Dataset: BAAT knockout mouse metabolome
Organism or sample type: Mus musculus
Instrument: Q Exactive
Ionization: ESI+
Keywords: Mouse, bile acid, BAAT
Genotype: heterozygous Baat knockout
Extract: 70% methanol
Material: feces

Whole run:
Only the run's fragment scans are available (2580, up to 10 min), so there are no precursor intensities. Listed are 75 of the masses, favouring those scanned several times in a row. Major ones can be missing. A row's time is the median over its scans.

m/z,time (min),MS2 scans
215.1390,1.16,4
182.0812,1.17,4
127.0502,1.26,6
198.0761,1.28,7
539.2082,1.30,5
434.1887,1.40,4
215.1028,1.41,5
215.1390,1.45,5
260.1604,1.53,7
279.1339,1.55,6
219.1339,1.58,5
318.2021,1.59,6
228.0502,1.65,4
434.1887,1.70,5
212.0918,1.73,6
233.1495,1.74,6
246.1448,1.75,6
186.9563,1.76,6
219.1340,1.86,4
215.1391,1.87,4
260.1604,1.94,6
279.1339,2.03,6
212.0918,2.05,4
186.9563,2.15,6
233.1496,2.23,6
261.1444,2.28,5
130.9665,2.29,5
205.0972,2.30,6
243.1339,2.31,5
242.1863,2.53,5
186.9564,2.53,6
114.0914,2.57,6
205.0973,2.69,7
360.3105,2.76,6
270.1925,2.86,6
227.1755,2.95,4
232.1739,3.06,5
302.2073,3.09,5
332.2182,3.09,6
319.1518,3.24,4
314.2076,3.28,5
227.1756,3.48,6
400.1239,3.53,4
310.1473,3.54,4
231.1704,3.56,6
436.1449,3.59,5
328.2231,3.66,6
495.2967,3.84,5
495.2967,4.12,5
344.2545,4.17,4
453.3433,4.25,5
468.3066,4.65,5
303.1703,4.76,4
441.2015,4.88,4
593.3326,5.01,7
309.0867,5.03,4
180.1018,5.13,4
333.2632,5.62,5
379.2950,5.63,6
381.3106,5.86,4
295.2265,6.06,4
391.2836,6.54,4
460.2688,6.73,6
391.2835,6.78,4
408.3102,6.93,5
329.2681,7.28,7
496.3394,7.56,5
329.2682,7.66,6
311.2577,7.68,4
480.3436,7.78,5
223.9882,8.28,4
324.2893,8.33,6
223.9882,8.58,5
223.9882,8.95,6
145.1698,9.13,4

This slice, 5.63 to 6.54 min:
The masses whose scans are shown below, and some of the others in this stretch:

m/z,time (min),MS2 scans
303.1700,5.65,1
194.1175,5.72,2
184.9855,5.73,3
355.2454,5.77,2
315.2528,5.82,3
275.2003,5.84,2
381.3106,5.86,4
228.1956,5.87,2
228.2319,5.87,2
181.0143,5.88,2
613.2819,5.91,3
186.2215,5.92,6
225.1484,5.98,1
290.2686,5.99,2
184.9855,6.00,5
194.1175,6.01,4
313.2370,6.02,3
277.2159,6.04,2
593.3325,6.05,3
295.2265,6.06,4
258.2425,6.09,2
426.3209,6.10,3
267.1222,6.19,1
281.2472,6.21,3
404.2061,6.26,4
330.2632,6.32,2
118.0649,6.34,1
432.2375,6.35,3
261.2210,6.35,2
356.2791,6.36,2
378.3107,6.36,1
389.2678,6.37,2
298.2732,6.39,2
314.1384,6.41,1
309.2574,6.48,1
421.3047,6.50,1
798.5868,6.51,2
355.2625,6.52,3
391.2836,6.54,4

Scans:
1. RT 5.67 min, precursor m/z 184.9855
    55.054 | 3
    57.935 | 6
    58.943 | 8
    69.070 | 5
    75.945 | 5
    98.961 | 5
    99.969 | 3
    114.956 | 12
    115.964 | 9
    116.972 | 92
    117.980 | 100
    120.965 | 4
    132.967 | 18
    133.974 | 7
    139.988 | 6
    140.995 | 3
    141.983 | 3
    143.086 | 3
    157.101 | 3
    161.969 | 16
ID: Reads as inorganic or metal-containing ion. (p = 0.80)

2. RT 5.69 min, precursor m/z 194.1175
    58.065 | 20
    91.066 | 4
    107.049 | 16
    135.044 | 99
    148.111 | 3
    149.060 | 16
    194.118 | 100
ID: [M]+ of C11H16NO2; best candidate, uncertain: (4-carboxyphenyl)methyl-trimethylazanium, C[N+](C)(C)Cc1ccc(C(=O)O)cc1. (p = 0.57).
Ranked candidates for C11H16NO2 [M]+: (4-carboxyphenyl)methyl-trimethylazanium, C[N+](C)(C)Cc1ccc(C(=O)O)cc1: 57%; (3-carboxyphenyl)methyl-trimethylazanium, C[N+](C)(C)Cc1cccc(C(=O)O)c1: 6%; other: 37%
Assigned peaks: m/z 58.065 C3H8N+; m/z 107.049 C7H7O+ (loss of C4H9NO); m/z 135.044 C8H7O2+ (loss of C3H9N); m/z 149.060 C9H9O2+ (loss of C2H7N); m/z 194.118 C11H16NO2+ precursor

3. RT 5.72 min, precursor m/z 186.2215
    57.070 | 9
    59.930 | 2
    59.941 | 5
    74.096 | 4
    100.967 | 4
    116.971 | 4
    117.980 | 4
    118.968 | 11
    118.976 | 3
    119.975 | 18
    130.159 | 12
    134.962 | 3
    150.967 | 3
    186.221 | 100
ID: The ion is C12H28N+.

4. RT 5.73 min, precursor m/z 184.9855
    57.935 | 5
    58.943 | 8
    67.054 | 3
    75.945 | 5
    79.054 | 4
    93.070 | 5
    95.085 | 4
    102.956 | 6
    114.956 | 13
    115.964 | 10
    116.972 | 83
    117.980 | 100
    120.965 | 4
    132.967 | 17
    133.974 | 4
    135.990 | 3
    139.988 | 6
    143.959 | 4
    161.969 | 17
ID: Reads as inorganic or metal-containing ion. (p = 0.80)

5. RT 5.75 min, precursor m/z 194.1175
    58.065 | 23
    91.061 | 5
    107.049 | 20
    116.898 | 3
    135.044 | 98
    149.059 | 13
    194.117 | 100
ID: [M]+ of C11H16NO2; best candidate, uncertain: (4-carboxyphenyl)methyl-trimethylazanium, C[N+](C)(C)Cc1ccc(C(=O)O)cc1. (p = 0.57).
Ranked candidates for C11H16NO2 [M]+: (4-carboxyphenyl)methyl-trimethylazanium, C[N+](C)(C)Cc1ccc(C(=O)O)cc1: 57%; (3-carboxyphenyl)methyl-trimethylazanium, C[N+](C)(C)Cc1cccc(C(=O)O)c1: 6%; other: 37%
Assigned peaks: m/z 58.065 C3H8N+; m/z 107.049 C7H7O+ (loss of C4H9NO); m/z 135.044 C8H7O2+ (loss of C3H9N); m/z 149.059 C9H9O2+ (loss of C2H7N); m/z 194.117 C11H16NO2+ precursor

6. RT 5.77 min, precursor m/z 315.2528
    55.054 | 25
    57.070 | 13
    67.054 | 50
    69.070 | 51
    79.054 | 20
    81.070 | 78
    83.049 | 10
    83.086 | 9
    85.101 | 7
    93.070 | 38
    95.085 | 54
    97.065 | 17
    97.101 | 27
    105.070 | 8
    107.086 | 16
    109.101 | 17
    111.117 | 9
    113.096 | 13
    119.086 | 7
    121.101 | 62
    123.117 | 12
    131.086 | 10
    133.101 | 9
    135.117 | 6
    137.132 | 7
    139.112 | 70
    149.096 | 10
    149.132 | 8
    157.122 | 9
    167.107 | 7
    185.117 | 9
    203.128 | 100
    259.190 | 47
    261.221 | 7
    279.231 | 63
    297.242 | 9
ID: A weak lead: FA 18:1;O2, C18H34O4, [M+H]+. (p = 0.55).
Assigned peaks: m/z 55.054 C4H7+; m/z 57.070 C4H9+; m/z 67.054 C5H7+; m/z 69.070 C5H9+; m/z 79.054 C6H7+; m/z 81.070 C6H9+; m/z 83.049 C5H7O+; m/z 83.086 C6H11+; m/z 85.101 C6H13+; m/z 93.070 C7H9+; m/z 95.085 C7H11+; m/z 97.065 C6H9O+; m/z 97.101 C7H13+; m/z 105.070 C8H9+; m/z 107.086 C8H11+; m/z 109.101 C8H13+; m/z 111.117 C8H15+; m/z 113.096 C7H13O+; m/z 119.086 C9H11+; m/z 121.101 C9H13+; m/z 123.117 C9H15+; m/z 131.086 C10H11+; m/z 133.101 C10H13+; m/z 135.117 C10H15+; m/z 137.132 C10H17+; m/z 139.112 C9H15O+; m/z 149.096 C10H13O+; m/z 149.132 C11H17+; m/z 157.122 C9H17O2+; m/z 167.107 C10H15O2+; m/z 185.117 C10H17O3+; m/z 203.128 C10H19O4+; m/z 259.190 C14H27O4+ (loss of C4H8); m/z 261.221 C18H29O+ (loss of 3 H2O); m/z 279.231 C18H31O2+ (loss of 2 H2O); m/z 297.242 C18H33O3+ (loss of H2O)

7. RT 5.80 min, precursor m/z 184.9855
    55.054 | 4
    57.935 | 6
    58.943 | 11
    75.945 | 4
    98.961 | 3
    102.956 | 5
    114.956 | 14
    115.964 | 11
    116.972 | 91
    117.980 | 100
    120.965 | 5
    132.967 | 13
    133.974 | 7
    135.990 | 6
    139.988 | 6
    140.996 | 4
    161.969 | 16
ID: Reads as inorganic or metal-containing ion. (p = 0.80)

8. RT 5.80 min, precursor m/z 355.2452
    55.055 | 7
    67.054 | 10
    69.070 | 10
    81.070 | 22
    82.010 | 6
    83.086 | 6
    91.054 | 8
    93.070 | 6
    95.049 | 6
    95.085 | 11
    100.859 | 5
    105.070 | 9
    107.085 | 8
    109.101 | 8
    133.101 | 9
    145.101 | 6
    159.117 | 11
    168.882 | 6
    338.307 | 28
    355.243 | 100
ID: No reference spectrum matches. Formula: undetermined. Small ions: 145.101 C11H13+, 133.101 C10H13+, 109.101 C8H13+, 107.085 C8H11+, 105.070 C8H9+, 95.085 C7H11+, 95.049 C6H7O+, 93.070 C7H9+, 91.054 C7H7+, 83.086 C6H11+, 81.070 C6H9+, 69.070 C5H9+, 67.054 C5H7+, 55.055 C4H7+. Commonly read as 91.054 (benzyl or tropylium), though other structures fit.

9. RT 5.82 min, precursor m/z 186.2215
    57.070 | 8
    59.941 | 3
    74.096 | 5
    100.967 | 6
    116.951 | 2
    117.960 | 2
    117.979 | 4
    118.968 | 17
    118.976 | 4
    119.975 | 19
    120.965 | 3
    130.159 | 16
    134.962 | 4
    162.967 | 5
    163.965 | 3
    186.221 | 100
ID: The ion is C12H28N+.

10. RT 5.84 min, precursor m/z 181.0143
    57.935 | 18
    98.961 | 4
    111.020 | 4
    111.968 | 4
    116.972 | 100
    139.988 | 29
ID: Reads as inorganic or metal-containing ion. (p = 0.80)

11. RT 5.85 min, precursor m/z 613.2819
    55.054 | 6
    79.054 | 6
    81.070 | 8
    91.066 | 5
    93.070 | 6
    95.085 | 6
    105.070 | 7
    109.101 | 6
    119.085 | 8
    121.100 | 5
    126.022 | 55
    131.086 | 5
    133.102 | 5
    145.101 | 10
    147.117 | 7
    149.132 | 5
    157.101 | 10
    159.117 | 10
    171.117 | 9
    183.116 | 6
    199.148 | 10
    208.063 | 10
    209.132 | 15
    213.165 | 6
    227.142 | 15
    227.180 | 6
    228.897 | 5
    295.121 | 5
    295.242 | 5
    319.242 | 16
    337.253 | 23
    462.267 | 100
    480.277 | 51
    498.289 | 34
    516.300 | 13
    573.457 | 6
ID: The ion is C26H49N2O10S2+.

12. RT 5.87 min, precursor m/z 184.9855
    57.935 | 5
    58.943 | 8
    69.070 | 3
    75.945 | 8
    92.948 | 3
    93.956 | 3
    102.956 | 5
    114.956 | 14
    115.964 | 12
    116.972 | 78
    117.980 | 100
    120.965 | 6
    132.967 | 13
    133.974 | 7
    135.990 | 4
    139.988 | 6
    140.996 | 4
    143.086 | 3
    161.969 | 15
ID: Reads as inorganic or metal-containing ion. (p = 0.80)

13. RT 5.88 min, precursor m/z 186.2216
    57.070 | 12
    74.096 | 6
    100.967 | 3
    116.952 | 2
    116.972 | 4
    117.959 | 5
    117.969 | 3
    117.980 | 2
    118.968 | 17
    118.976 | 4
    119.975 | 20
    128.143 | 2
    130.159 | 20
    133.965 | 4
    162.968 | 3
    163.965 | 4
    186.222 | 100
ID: The ion is C12H28N+.

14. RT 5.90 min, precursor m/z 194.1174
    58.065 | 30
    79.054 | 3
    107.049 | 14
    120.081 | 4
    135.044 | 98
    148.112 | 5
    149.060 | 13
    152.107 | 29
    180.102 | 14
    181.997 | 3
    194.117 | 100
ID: [M]+ of C11H16NO2; best candidate, uncertain: (4-carboxyphenyl)methyl-trimethylazanium, C[N+](C)(C)Cc1ccc(C(=O)O)cc1. (p = 0.54).
Ranked candidates for C11H16NO2 [M]+: (4-carboxyphenyl)methyl-trimethylazanium, C[N+](C)(C)Cc1ccc(C(=O)O)cc1: 54%; (3-carboxyphenyl)methyl-trimethylazanium, C[N+](C)(C)Cc1cccc(C(=O)O)c1: 6%; other: 40%
Assigned peaks: m/z 58.065 C3H8N+; m/z 107.049 C7H7O+ (loss of C4H9NO); m/z 135.044 C8H7O2+ (loss of C3H9N); m/z 148.112 C10H14N+ (loss of CH2O2); m/z 149.060 C9H9O2+ (loss of C2H7N); m/z 152.107 C9H14NO+ (loss of C2H2O); m/z 180.102 C10H14NO2+ (loss of CH2); m/z 194.117 C11H16NO2+ precursor

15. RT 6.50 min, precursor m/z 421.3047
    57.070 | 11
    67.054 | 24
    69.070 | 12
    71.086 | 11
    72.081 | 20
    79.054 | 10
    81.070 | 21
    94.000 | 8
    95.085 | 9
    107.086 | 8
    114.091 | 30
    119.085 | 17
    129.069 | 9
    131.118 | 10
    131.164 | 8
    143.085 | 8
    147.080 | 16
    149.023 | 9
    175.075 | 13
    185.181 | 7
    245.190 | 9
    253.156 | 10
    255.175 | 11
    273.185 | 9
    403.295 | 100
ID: C24H41N2O4+; most likely C24H40N2O4 as [M+H]+. No structure assigned. A better scan would help confirm this. (p = 0.74).
Assigned peaks: m/z 57.070 C4H9+; m/z 67.054 C5H7+; m/z 69.070 C5H9+; m/z 71.086 C5H11+; m/z 72.081 C4H10N+; m/z 79.054 C6H7+; m/z 81.070 C6H9+; m/z 95.085 C7H11+; m/z 107.086 C8H11+; m/z 114.091 C6H12NO+; m/z 119.085 C9H11+; m/z 129.069 C10H9+; m/z 131.118 C6H15N2O+; m/z 143.085 C11H11+; m/z 147.080 C10H11O+; m/z 149.023 C8H5O3+; m/z 175.075 C11H11O2+; m/z 245.190 C17H25O+; m/z 273.185 C18H25O2+; m/z 403.295 C24H39N2O3+ (loss of H2O)

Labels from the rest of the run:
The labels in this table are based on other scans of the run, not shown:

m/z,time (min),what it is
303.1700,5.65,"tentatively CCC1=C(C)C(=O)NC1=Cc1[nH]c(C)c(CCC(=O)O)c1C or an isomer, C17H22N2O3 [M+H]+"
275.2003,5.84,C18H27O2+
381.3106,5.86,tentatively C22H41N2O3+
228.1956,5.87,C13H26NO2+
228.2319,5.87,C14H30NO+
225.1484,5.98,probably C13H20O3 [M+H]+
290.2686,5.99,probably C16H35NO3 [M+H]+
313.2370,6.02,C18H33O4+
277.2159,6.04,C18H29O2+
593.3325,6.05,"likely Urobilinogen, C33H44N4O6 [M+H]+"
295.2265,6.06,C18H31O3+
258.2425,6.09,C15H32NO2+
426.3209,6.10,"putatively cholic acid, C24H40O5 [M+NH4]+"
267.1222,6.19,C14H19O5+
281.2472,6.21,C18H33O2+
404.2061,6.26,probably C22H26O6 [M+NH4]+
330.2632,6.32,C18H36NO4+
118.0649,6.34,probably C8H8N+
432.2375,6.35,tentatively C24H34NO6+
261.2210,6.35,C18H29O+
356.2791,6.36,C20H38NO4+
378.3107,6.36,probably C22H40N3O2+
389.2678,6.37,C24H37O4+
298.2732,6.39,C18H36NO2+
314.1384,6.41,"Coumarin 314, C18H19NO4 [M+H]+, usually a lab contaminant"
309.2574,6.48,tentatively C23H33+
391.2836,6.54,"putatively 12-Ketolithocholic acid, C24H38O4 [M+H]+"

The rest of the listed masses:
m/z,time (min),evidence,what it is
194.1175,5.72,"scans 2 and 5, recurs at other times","tentatively (4-carboxyphenyl)methyl-trimethylazanium, C11H16NO2 [M]+, usually a lab contaminant (perhaps background, or a peak's tail)"
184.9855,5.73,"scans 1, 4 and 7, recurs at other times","probably an inorganic or metal-containing ion (perhaps background, or a peak's tail)"
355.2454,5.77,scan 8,unknown
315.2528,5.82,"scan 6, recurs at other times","tentatively FA 18:1;O2, C18H34O4 [M+H]+ (perhaps background, or a peak's tail)"
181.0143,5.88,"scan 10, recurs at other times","probably an inorganic or metal-containing ion (perhaps background, or a peak's tail)"
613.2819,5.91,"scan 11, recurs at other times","probably C26H49N2O10S2+ (perhaps background, or a peak's tail)"
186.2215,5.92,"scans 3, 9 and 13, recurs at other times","probably C12H28N+ (perhaps background, or a peak's tail)"
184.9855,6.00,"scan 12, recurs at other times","probably an inorganic or metal-containing ion (perhaps background, or a peak's tail)"
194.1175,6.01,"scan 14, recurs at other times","tentatively (4-carboxyphenyl)methyl-trimethylazanium, C11H16NO2 [M]+, usually a lab contaminant (perhaps background, or a peak's tail)"
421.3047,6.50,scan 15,probably C24H40N2O4 [M+H]+
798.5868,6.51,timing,probably [2M+NH4]+ of the molecule that gives 391.2836 (putatively 12-Ketolithocholic acid)
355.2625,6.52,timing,probably [M+H-2H2O]+ of the molecule that gives 391.2836 (putatively 12-Ketolithocholic acid)

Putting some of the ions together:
- At 6.54 min, 3 masses probably come from one molecule, putatively 12-Ketolithocholic acid (C24H38O4): 391.2836 [M+H]+, 355.2625 [M+H-2H2O]+ and 798.5868 [2M+NH4]+.